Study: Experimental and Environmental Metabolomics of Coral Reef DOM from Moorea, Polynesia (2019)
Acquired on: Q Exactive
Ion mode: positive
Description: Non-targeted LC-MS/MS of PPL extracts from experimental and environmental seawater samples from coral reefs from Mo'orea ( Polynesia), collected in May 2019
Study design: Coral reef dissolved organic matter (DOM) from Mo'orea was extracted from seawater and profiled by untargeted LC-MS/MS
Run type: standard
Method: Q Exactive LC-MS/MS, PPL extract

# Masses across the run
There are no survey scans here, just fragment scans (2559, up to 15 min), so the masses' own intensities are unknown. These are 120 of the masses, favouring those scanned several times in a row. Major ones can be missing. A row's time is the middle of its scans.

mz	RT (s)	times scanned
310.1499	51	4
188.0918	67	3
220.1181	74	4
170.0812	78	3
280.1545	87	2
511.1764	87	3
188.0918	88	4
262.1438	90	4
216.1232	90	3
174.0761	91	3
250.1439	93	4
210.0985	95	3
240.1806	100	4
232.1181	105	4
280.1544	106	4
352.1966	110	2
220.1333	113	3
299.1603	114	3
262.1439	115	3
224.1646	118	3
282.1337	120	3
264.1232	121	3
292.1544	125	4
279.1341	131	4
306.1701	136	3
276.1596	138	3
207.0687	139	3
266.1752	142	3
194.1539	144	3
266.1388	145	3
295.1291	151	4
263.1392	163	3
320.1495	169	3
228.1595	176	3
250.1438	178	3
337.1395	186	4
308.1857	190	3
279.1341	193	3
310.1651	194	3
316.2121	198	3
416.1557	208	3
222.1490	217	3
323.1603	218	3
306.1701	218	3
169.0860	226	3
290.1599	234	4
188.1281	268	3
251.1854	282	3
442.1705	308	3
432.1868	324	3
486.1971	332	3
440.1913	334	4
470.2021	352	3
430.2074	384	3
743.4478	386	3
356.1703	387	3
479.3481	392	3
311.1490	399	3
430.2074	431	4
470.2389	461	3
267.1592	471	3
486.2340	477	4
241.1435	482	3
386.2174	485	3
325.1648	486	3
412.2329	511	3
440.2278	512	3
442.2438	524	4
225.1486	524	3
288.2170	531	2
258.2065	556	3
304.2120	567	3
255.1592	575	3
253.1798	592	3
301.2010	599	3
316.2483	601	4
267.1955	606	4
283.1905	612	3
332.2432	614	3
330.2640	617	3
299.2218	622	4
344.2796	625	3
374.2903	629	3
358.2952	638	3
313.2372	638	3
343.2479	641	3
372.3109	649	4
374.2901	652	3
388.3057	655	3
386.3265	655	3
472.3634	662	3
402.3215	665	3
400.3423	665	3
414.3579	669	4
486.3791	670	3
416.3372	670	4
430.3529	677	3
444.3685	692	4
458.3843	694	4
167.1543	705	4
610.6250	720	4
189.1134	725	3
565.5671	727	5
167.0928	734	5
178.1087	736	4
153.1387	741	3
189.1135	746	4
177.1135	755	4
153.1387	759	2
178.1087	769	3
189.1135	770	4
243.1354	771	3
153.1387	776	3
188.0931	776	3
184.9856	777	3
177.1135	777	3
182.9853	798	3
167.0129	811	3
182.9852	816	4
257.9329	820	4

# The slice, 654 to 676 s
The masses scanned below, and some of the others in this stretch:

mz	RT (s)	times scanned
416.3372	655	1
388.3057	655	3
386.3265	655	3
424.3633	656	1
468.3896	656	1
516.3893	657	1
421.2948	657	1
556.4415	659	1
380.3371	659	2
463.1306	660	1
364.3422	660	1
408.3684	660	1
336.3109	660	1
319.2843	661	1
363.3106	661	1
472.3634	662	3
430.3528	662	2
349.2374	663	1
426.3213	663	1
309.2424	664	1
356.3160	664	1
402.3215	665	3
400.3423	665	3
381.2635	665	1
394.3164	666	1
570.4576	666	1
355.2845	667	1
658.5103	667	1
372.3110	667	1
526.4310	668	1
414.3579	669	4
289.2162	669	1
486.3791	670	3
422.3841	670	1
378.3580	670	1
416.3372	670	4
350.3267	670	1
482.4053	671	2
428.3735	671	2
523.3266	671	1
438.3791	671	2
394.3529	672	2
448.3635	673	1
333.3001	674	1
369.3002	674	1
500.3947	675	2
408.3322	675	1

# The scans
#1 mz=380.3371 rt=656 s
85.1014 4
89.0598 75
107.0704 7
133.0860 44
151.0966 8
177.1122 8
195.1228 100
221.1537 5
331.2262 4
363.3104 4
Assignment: [M+NH4]+ of C20H42O5; a weak lead is 3,6,9,12-Tetraoxatetracosan-1-ol, CCCCCCCCCCCCOCCOCCOCCOCCO or something close to it. Estimated probability 0.68. Likely class: Organooxygen compounds.
Fragment ions: 85.1014 = C6H13+ | 107.0704 = C4H11O3+ | 151.0966 = C6H15O4+ | 195.1228 = C8H19O5+ (loss of C12H27N)

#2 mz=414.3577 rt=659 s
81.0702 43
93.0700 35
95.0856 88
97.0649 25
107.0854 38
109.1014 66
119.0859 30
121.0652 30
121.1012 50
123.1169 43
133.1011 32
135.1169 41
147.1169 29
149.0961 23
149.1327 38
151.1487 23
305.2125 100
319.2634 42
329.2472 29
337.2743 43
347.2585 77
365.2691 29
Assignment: C24H48NO4+; most likely C24H44O4 as [M+NH4]+. No structure assigned. Estimated probability 0.87.
Fragment ions: 81.0702 = C6H9+ | 93.0700 = C7H9+ | 95.0856 = C7H11+ | 97.0649 = C6H9O+ | 107.0854 = C8H11+ | 109.1014 = C8H13+ | 119.0859 = C9H11+ | 121.0652 = C8H9O+ | 121.1012 = C9H13+ | 123.1169 = C9H15+ | 133.1011 = C10H13+ | 135.1169 = C10H15+ | 147.1169 = C11H15+ | 149.0961 = C10H13O+ | 149.1327 = C11H17+ | 151.1487 = C11H19+ | 319.2634 = C21H35O2+ | 337.2743 = C21H37O3+

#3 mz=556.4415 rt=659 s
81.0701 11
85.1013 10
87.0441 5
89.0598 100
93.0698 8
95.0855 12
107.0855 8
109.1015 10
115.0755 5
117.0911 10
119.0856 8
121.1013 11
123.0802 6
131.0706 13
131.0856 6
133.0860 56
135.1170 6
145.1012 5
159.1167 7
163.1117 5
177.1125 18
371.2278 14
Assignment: [M+NH4]+ of C28H58O9; a weak lead is Octaethylene glycol monododecyl ether, CCCCCCCCCCCCOCCOCCOCCOCCOCCOCCOCCOCCO or something close to it. A better scan would help confirm this. Estimated probability 0.61.
Fragment ions: 81.0701 = C6H9+ | 85.1013 = C6H13+ | 87.0441 = C4H7O2+ | 89.0598 = C4H9O2+ | 93.0698 = C7H9+ | 95.0855 = C7H11+ | 107.0855 = C8H11+ | 109.1015 = C8H13+ | 115.0755 = C6H11O2+ | 117.0911 = C6H13O2+ | 119.0856 = C9H11+ | 121.1013 = C9H13+ | 123.0802 = C8H11O+ | 131.0706 = C6H11O3+ | 131.0856 = C10H11+ | 133.0860 = C6H13O3+ | 135.1170 = C10H15+ | 145.1012 = C11H13+ | 159.1167 = C12H15+ | 163.1117 = C11H15O+ | 177.1125 = C8H17O4+ | 371.2278 = C16H35O9+ (loss of C12H27N)

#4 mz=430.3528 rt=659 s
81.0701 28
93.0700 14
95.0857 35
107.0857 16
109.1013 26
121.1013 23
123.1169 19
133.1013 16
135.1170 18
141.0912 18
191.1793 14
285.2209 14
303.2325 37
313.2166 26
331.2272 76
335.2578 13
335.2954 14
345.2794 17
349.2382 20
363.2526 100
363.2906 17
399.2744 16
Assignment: C24H48NO5+; most likely C24H44O5 as [M+NH4]+. No structure assigned. Estimated probability 0.81.
Fragment ions: 81.0701 = C6H9+ | 93.0700 = C7H9+ | 95.0857 = C7H11+ | 107.0857 = C8H11+ | 109.1013 = C8H13+ | 121.1013 = C9H13+ | 123.1169 = C9H15+ | 133.1013 = C10H13+ | 135.1170 = C10H15+ | 141.0912 = C8H13O2+ | 191.1793 = C14H23+ | 335.2578 = C21H35O3+ | 335.2954 = C22H39O2+ | 345.2794 = C23H37O2+ | 363.2906 = C23H39O3+

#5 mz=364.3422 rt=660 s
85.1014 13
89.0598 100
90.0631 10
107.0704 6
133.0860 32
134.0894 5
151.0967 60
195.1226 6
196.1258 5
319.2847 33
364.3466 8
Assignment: [M+NH4]+ of C20H42O4; a weak lead is 2-[2-(2-tetradecoxyethoxy)ethoxy]ethanol, CCCCCCCCCCCCCCOCCOCCOCCO or something close to it. Estimated probability 0.52. Likely class: Organooxygen compounds.
Fragment ions: 85.1014 = C6H13+ | 107.0704 = C4H11O3+ | 151.0967 = C6H15O4+ | 319.2847 = C18H39O4+ (loss of C2H7N) | 364.3466 = C20H46NO4+ precursor

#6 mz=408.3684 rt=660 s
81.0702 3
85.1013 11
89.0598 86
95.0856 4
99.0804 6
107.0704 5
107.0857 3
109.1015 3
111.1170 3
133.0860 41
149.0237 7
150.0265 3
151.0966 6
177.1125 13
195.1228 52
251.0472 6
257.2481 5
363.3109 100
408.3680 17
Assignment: [M+NH4]+ of C22H46O5; a weak lead is 2-[2-[2-(2-tetradecoxyethoxy)ethoxy]ethoxy]ethanol, CCCCCCCCCCCCCCOCCOCCOCCOCCO or something close to it. Estimated probability 0.50.
Fragment ions: 85.1013 = C6H13+ | 95.0856 = C7H11+ | 99.0804 = C6H11O+ | 107.0704 = C4H11O3+ | 151.0966 = C6H15O4+ | 195.1228 = C8H19O5+ | 363.3109 = C20H43O5+ (loss of C2H7N) | 408.3680 = C22H50NO5+ precursor
Ranked candidates for C22H46O5 [M+NH4]+: 2-[2-[2-(2-tetradecoxyethoxy)ethoxy]ethoxy]ethanol, CCCCCCCCCCCCCCOCCOCCOCCOCCO 0.24 | other 0.76

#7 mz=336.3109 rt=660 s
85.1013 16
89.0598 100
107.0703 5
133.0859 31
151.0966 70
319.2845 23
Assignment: Likely Triethylene Glycol Monododecyl Ether, CCCCCCCCCCCCOCCOCCOCCO or a close isomer (C18H38O4, [M+NH4]+). Estimated probability 0.72. Likely class: Organooxygen compounds.
Fragment ions: 85.1013 = C6H13+ | 107.0703 = C4H11O3+ | 151.0966 = C6H15O4+ (loss of C12H27N) | 319.2845 = C18H39O4+ (loss of NH3)

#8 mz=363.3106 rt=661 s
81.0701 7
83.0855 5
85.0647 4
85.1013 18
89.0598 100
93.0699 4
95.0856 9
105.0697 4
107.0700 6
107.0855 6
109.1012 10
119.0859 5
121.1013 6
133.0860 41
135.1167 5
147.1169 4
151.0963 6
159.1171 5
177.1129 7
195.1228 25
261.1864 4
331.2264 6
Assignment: Appears at about the same time as scan 1, and together they fit one molecule, C20H42O5, as [M+NH4]+ there and [M+H]+ here. [M+H]+ of C20H42O5; a weak lead is 3,6,9,12-Tetraoxatetracosan-1-ol, CCCCCCCCCCCCOCCOCCOCCOCCO or something close to it. Estimated probability 0.57. Likely class: Organooxygen compounds.
Fragment ions: 81.0701 = C6H9+ | 83.0855 = C6H11+ | 85.1013 = C6H13+ | 95.0856 = C7H11+ | 107.0700 = C4H11O3+ | 107.0855 = C8H11+ | 109.1012 = C8H13+ | 119.0859 = C9H11+ | 121.1013 = C9H13+ | 135.1167 = C10H15+ | 147.1169 = C11H15+ | 151.0963 = C6H15O4+ | 159.1171 = C12H15+ | 195.1228 = C8H19O5+ (loss of C12H24)
Ranked candidates for C20H42O5 [M+H]+: 3,6,9,12-Tetraoxatetracosan-1-ol, CCCCCCCCCCCCOCCOCCOCCOCCO 0.30 | 2-[2-[2-[2-(3-methylundecoxy)ethoxy]ethoxy]ethoxy]ethanol, CCCCCCCCC(C)CCOCCOCCOCCOCCO 0.03 | other 0.67

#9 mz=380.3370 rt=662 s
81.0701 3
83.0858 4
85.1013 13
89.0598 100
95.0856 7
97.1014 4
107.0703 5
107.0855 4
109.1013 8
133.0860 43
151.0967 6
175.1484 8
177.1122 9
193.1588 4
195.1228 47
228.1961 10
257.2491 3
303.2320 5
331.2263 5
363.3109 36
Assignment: Likely 3,6,9,12-Tetraoxatetracosan-1-ol, CCCCCCCCCCCCOCCOCCOCCOCCO or a close isomer (C20H42O5, [M+NH4]+). Estimated probability 0.80. Likely class: Organooxygen compounds.
Fragment ions: 85.1013 = C6H13+ | 95.0856 = C7H11+ | 97.1014 = C7H13+ | 107.0703 = C4H11O3+ | 109.1013 = C8H13+ | 151.0967 = C6H15O4+ | 175.1484 = C13H19+ | 193.1588 = C13H21O+ | 195.1228 = C8H19O5+ (loss of C12H27N) | 363.3109 = C20H43O5+ (loss of NH3)

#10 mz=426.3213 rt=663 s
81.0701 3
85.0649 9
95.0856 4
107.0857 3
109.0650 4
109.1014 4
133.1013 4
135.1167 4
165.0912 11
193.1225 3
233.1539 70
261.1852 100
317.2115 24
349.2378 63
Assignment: Ion formula probably C24H44NO5+. Estimated probability 0.75.
Fragment ions: 85.0649 = C5H9O+ | 109.0650 = C7H9O+ | 165.0912 = C10H13O2+ | 233.1539 = C15H21O2+ | 349.2378 = C21H33O4+

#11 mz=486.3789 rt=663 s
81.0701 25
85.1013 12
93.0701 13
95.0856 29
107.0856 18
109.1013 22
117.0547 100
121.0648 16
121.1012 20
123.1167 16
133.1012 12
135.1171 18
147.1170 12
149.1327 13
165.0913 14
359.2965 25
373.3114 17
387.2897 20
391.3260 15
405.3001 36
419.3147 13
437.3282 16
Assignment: C27H52NO6+; most likely C27H48O6 as [M+NH4]+. No structure assigned. Estimated probability 0.88.
Fragment ions: 81.0701 = C6H9+ | 85.1013 = C6H13+ | 93.0701 = C7H9+ | 95.0856 = C7H11+ | 107.0856 = C8H11+ | 109.1013 = C8H13+ | 117.0547 = C5H9O3+ | 121.0648 = C8H9O+ | 121.1012 = C9H13+ | 123.1167 = C9H15+ | 133.1012 = C10H13+ | 135.1171 = C10H15+ | 147.1170 = C11H15+ | 149.1327 = C11H17+ | 165.0913 = C10H13O2+ | 373.3114 = C25H41O2+ | 387.2897 = C25H39O3+ | 405.3001 = C25H41O4+ | 419.3147 = C26H43O4+

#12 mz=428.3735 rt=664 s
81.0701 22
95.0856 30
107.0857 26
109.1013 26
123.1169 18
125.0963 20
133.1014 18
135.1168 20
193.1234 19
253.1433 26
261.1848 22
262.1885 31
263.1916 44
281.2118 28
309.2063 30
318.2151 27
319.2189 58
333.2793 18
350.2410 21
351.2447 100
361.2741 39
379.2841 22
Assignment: Ion formula probably C25H50NO4+. A better scan would help confirm this. Some main peaks are unassigned, so the spectrum may be mixed.

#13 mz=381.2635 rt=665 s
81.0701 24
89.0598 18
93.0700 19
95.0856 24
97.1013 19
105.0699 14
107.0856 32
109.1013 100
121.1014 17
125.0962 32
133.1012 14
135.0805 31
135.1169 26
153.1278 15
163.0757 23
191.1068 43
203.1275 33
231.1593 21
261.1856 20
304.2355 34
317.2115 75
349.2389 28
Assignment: C22H37O5+; most likely C22H36O5 as [M+H]+. No structure assigned. Estimated probability 0.81.
Fragment ions: 81.0701 = C6H9+ | 93.0700 = C7H9+ | 95.0856 = C7H11+ | 97.1013 = C7H13+ | 105.0699 = C8H9+ | 107.0856 = C8H11+ | 109.1013 = C8H13+ | 121.1014 = C9H13+ | 125.0962 = C8H13O+ | 133.1012 = C10H13+ | 135.0805 = C9H11O+ | 135.1169 = C10H15+ | 153.1278 = C10H17O+ | 163.0757 = C10H11O2+ | 191.1068 = C12H15O2+ (loss of C10H22O3) | 203.1275 = C10H19O4+ (loss of C12H18O) | 231.1593 = C12H23O4+ (loss of C10H14O) | 261.1856 = C17H25O2+ (loss of C5H12O3) | 317.2115 = C20H29O3+

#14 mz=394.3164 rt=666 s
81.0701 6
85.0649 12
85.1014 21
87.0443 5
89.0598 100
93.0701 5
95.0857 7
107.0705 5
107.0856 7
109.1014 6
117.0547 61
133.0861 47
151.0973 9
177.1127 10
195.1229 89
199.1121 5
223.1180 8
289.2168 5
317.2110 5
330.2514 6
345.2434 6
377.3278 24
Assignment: C20H44NO6+; most likely C20H40O6 as [M+NH4]+. No structure assigned. Estimated probability 0.87.
Fragment ions: 81.0701 = C6H9+ | 85.0649 = C5H9O+ | 85.1014 = C6H13+ | 87.0443 = C4H7O2+ | 89.0598 = C4H9O2+ | 93.0701 = C7H9+ | 95.0857 = C7H11+ | 107.0705 = C4H11O3+ | 107.0856 = C8H11+ | 109.1014 = C8H13+ | 117.0547 = C5H9O3+ | 133.0861 = C6H13O3+ | 151.0973 = C6H15O4+ | 177.1127 = C8H17O4+ | 195.1229 = C8H19O5+ (loss of C12H25NO) | 223.1180 = C9H19O6+ (loss of C11H25N)

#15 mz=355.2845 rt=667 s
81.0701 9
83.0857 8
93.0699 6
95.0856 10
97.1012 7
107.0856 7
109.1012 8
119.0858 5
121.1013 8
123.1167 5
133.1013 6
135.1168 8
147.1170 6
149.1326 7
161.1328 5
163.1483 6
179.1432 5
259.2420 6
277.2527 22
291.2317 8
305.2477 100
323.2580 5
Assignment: Ion formula C21H39O4+; adduct and structure open. Estimated probability 1.00.
Fragment ions: 81.0701 = C6H9+ | 83.0857 = C6H11+ | 93.0699 = C7H9+ | 95.0856 = C7H11+ | 97.1012 = C7H13+ | 107.0856 = C8H11+ | 109.1012 = C8H13+ | 119.0858 = C9H11+ | 121.1013 = C9H13+ | 123.1167 = C9H15+ | 133.1013 = C10H13+ | 135.1168 = C10H15+ | 147.1170 = C11H15+ | 149.1326 = C11H17+ | 161.1328 = C12H17+ | 163.1483 = C12H19+ (loss of C9H20O4) | 179.1432 = C12H19O+ (loss of C9H20O3) | 259.2420 = C19H31+ | 277.2527 = C19H33O+ (loss of C2H6O3) | 291.2317 = C19H31O2+ | 305.2477 = C20H33O2+ | 323.2580 = C20H35O3+ (loss of CH4O)

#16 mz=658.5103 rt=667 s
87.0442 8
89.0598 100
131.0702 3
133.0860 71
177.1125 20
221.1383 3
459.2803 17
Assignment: C33H72NO11+; most likely C33H68O11 as [M+NH4]+. No structure assigned. Estimated probability 0.77. Likely class: Organooxygen compounds.
Fragment ions: 87.0442 = C4H7O2+ | 89.0598 = C4H9O2+ | 133.0860 = C6H13O3+ | 177.1125 = C8H17O4+ | 459.2803 = C20H43O11+ (loss of C13H29N)
Ranked candidates for C33H68O11 [M+NH4]+: C13-Alcohol-10-ethoxylate, CCCCCCCCCCCCCOCCOCCOCCOCCOCCOCCOCCOCCOCCOCCO 0.23 | CCCCCCCCCCCC(C)OCCOCCOCCOCCOCCOCCOCCOCCOCCOCCO 0.20 | CC(C)CCCCCCCCCCOCCOCCOCCOCCOCCOCCOCCOCCOCCOCCO 0.05 | other 0.52

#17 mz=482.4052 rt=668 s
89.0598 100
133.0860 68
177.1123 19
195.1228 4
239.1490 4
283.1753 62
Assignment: C25H56NO7+; most likely C25H52O7 as [M+NH4]+. No structure assigned. Estimated probability 0.89. Likely class: Organooxygen compounds.
Fragment ions: 195.1228 = C8H19O5+ | 239.1490 = C10H23O6+ | 283.1753 = C12H27O7+ (loss of C13H29N)
Ranked candidates for C25H52O7 [M+NH4]+: CCCCCCCCCCCCCOCCOCCOCCOCCOCCOCCO 0.27 | CCCCCCCCCCCC(C)OCCOCCOCCOCCOCCOCCO (in silico) 0.08 | other 0.65

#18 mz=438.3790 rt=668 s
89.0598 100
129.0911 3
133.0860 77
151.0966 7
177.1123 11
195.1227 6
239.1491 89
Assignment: C23H52NO6+; most likely C23H48O6 as [M+NH4]+. No structure assigned. Estimated probability 0.89. Likely class: Organooxygen compounds.
Fragment ions: 151.0966 = C6H15O4+ | 195.1227 = C8H19O5+ | 239.1491 = C10H23O6+ (loss of C13H29N)
Ranked candidates for C23H48O6 [M+NH4]+: 2-[2-[2-[2-(2-tridecoxyethoxy)ethoxy]ethoxy]ethoxy]ethanol, CCCCCCCCCCCCCOCCOCCOCCOCCOCCO 0.20 | CCCCCCCCCCCC(C)OCCOCCOCCOCCOCCO (in silico) 0.11 | other 0.69

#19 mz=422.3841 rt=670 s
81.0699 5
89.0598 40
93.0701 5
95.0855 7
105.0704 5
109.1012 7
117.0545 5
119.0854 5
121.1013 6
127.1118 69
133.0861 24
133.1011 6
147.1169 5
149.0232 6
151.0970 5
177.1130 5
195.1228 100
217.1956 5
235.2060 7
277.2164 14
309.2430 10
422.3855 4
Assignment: C23H52NO5+; most likely C23H48O5 as [M+NH4]+. No structure assigned. Estimated probability 0.80.
Fragment ions: 81.0699 = C6H9+ | 93.0701 = C7H9+ | 95.0855 = C7H11+ | 105.0704 = C8H9+ | 109.1012 = C8H13+ | 117.0545 = C5H9O3+ | 119.0854 = C9H11+ | 121.1013 = C9H13+ | 127.1118 = C8H15O+ | 133.1011 = C10H13+ | 147.1169 = C11H15+ | 151.0970 = C6H15O4+ | 195.1228 = C8H19O5+ | 217.1956 = C16H25+ | 422.3855 = C23H52NO5+ precursor
Ranked candidates for C23H48O5 [M+NH4]+: 2-[2-[2-(2-pentadecoxyethoxy)ethoxy]ethoxy]ethanol, CCCCCCCCCCCCCCCOCCOCCOCCOCCO 0.52 | CC(C)CCCC(C)CCCC(C)CCOCCOCCOCCOCCO 0.05 | other 0.43

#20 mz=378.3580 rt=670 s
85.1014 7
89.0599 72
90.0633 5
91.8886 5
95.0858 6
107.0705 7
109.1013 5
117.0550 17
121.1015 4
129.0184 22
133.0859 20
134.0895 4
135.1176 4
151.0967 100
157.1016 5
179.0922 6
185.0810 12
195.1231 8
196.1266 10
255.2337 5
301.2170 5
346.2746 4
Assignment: C21H48NO4+; most likely C21H44O4 as [M+NH4]+. No structure assigned. Estimated probability 0.87.
Fragment ions: 85.1014 = C6H13+ | 95.0858 = C7H11+ | 107.0705 = C4H11O3+ | 109.1013 = C8H13+ | 117.0550 = C5H9O3+ | 121.1015 = C9H13+ | 151.0967 = C6H15O4+
Ranked candidates for C21H44O4 [M+NH4]+: 2-[2-(2-pentadecoxyethoxy)ethoxy]ethanol, CCCCCCCCCCCCCCCOCCOCCOCCO 0.51 | other 0.49

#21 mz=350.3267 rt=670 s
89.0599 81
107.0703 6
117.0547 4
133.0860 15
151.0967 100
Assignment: [M+NH4]+ of C19H40O4; a weak lead is 2-[2-(2-tridecoxyethoxy)ethoxy]ethanol, CCCCCCCCCCCCCOCCOCCOCCO or something close to it. Estimated probability 0.50. Likely class: Organooxygen compounds.
Fragment ions: 107.0703 = C4H11O3+ | 151.0967 = C6H15O4+ (loss of C13H29N)

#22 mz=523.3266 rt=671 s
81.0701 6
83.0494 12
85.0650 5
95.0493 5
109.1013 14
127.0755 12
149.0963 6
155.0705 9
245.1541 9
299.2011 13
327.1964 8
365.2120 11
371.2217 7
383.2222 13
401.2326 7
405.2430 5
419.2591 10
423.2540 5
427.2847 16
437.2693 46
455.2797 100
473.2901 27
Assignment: C29H47O8+; most likely C29H46O8 as [M+H]+. No structure assigned. Estimated probability 0.89.
Fragment ions: 81.0701 = C6H9+ | 83.0494 = C5H7O+ | 85.0650 = C5H9O+ | 95.0493 = C6H7O+ | 109.1013 = C8H13+ | 127.0755 = C7H11O2+ | 149.0963 = C10H13O+ | 155.0705 = C8H11O3+ | 245.1541 = C16H21O2+ | 299.2011 = C20H27O2+ | 405.2430 = C27H33O3+ | 419.2591 = C28H35O3+ | 423.2540 = C27H35O4+ | 427.2847 = C27H39O4+ | 437.2693 = C28H37O4+ | 455.2797 = C28H39O5+ | 473.2901 = C28H41O6+

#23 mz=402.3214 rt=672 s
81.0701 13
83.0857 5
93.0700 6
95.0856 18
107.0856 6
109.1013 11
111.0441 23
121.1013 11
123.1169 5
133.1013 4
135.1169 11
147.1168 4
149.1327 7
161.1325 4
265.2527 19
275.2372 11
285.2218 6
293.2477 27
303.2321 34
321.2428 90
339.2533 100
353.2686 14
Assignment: Ion formula C22H44NO5+; adduct and structure open. Estimated probability 1.00.
Fragment ions: 81.0701 = C6H9+ | 83.0857 = C6H11+ | 93.0700 = C7H9+ | 95.0856 = C7H11+ | 107.0856 = C8H11+ | 109.1013 = C8H13+ | 111.0441 = C6H7O2+ | 121.1013 = C9H13+ | 123.1169 = C9H15+ | 133.1013 = C10H13+ | 135.1169 = C10H15+ | 147.1168 = C11H15+ | 149.1327 = C11H17+ | 161.1325 = C12H17+ | 265.2527 = C18H33O+ (loss of C4H11NO4) | 275.2372 = C19H31O+ | 285.2218 = C20H29O+ | 293.2477 = C19H33O2+ | 303.2321 = C20H31O2+ | 321.2428 = C20H33O3+ | 339.2533 = C20H35O4+ | 353.2686 = C21H37O4+

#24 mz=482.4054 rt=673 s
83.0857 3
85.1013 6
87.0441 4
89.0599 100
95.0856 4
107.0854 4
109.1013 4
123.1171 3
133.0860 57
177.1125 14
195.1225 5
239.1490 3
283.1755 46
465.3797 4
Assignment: C25H56NO7+; most likely C25H52O7 as [M+NH4]+. No structure assigned. Estimated probability 0.89. Likely class: Organooxygen compounds.
Fragment ions: 85.1013 = C6H13+ | 87.0441 = C4H7O2+ | 95.0856 = C7H11+ | 109.1013 = C8H13+ | 195.1225 = C8H19O5+ | 283.1755 = C12H27O7+ (loss of C13H29N)
Ranked candidates for C25H52O7 [M+NH4]+: CCCCCCCCCCCCCOCCOCCOCCOCCOCCOCCO 0.28 | CCCCCCCCCCCC(C)OCCOCCOCCOCCOCCOCCO (in silico) 0.06 | other 0.66

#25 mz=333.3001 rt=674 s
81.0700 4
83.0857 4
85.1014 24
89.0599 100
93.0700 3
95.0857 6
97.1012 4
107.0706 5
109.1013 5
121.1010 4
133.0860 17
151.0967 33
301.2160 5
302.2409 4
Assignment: Elutes with scan 21, and the two masses fit one molecule, C19H40O4, as [M+NH4]+ there and [M+H]+ here. [M+H]+ of C19H40O4; a weak lead is 2-[2-(2-tridecoxyethoxy)ethoxy]ethanol, CCCCCCCCCCCCCOCCOCCOCCO or something close to it. Estimated probability 0.51. Likely class: Organooxygen compounds.
Fragment ions: 81.0700 = C6H9+ | 83.0857 = C6H11+ | 85.1014 = C6H13+ | 95.0857 = C7H11+ | 97.1012 = C7H13+ | 107.0706 = C4H11O3+ | 109.1013 = C8H13+ | 151.0967 = C6H15O4+ (loss of C13H26)
Ranked candidates for C19H40O4 [M+H]+: 2-[2-(2-tridecoxyethoxy)ethoxy]ethanol, CCCCCCCCCCCCCOCCOCCOCCO 0.18 | other 0.82

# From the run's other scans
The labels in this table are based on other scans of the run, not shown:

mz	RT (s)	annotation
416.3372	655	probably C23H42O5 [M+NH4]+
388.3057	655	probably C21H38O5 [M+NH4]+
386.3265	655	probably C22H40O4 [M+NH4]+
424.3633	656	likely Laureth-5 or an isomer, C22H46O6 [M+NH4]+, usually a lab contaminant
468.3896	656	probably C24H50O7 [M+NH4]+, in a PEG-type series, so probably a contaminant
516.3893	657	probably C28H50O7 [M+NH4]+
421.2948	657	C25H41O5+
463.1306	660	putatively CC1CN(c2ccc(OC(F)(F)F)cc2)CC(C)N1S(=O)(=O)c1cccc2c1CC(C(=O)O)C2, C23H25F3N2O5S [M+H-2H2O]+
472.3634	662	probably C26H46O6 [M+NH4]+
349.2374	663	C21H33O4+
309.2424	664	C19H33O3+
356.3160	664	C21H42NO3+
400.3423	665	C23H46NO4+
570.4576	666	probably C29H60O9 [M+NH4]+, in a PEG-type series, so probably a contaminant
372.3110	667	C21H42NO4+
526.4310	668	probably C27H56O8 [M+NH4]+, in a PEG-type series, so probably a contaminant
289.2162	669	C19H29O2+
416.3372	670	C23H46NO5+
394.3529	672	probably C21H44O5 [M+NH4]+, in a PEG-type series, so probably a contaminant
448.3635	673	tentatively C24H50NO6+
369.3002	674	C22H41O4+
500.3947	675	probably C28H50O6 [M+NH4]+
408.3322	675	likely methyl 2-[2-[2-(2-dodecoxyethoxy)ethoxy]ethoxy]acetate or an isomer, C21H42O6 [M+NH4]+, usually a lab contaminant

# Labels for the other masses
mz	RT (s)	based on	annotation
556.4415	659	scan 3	tentatively Octaethylene glycol monododecyl ether or an isomer, C28H58O9 [M+NH4]+, usually a lab contaminant
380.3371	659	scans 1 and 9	likely 3,6,9,12-Tetraoxatetracosan-1-ol or an isomer, C20H42O5 [M+NH4]+, usually a lab contaminant
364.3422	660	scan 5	tentatively 2-[2-(2-tetradecoxyethoxy)ethoxy]ethanol or an isomer, C20H42O4 [M+NH4]+, usually a lab contaminant
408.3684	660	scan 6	tentatively 2-[2-[2-(2-tetradecoxyethoxy)ethoxy]ethoxy]ethanol or an isomer, C22H46O5 [M+NH4]+, usually a lab contaminant
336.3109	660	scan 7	likely Triethylene Glycol Monododecyl Ether or an isomer, C18H38O4 [M+NH4]+, usually a lab contaminant
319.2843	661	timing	probably [M+H]+ of the molecule that gives 336.3109 (likely Triethylene Glycol Monododecyl Ether or an isomer), usually a lab contaminant
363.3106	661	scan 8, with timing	probably [M+H]+ of the molecule that gives 380.3371 (likely 3,6,9,12-Tetraoxatetracosan-1-ol or an isomer), usually a lab contaminant
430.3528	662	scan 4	probably C24H44O5 [M+NH4]+
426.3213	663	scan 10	tentatively C24H44NO5+
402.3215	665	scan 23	C22H44NO5+
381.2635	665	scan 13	probably C22H36O5 [M+H]+
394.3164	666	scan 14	probably C20H40O6 [M+NH4]+
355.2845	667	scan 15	C21H39O4+
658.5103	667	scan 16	probably C33H68O11 [M+NH4]+
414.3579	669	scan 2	probably C24H44O4 [M+NH4]+
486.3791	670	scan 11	probably C27H48O6 [M+NH4]+
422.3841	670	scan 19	probably C23H48O5 [M+NH4]+
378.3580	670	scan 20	probably C21H44O4 [M+NH4]+
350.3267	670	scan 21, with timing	probably [M+NH4]+ of the molecule that gives 333.3001 (tentatively 2-[2-(2-tridecoxyethoxy)ethoxy]ethanol or an isomer), usually a lab contaminant
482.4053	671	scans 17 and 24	probably C25H52O7 [M+NH4]+, in a PEG-type series, so probably a contaminant
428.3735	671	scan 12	tentatively C25H50NO4+ (the spectrum may be mixed)
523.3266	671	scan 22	probably C29H46O8 [M+H]+
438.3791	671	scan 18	probably C23H48O6 [M+NH4]+, in a PEG-type series, so probably a contaminant
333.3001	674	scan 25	tentatively 2-[2-(2-tridecoxyethoxy)ethoxy]ethanol or an isomer, C19H40O4 [M+H]+, usually a lab contaminant

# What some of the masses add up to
- At 659 s, 2 masses probably come from one molecule, likely 3,6,9,12-Tetraoxatetracosan-1-ol or an isomer (C20H42O5), usually a lab contaminant: 380.3371 [M+NH4]+ and 363.3106 [M+H]+.
- At 660 s, 2 masses probably come from one molecule, likely Triethylene Glycol Monododecyl Ether or an isomer (C18H38O4), usually a lab contaminant: 336.3109 [M+NH4]+ and 319.2843 [M+H]+.
- At 674 s, 2 masses probably come from one molecule, tentatively 2-[2-(2-tridecoxyethoxy)ethoxy]ethanol or an isomer (C19H40O4), usually a lab contaminant: 333.3001 [M+H]+ and 350.3267 [M+NH4]+.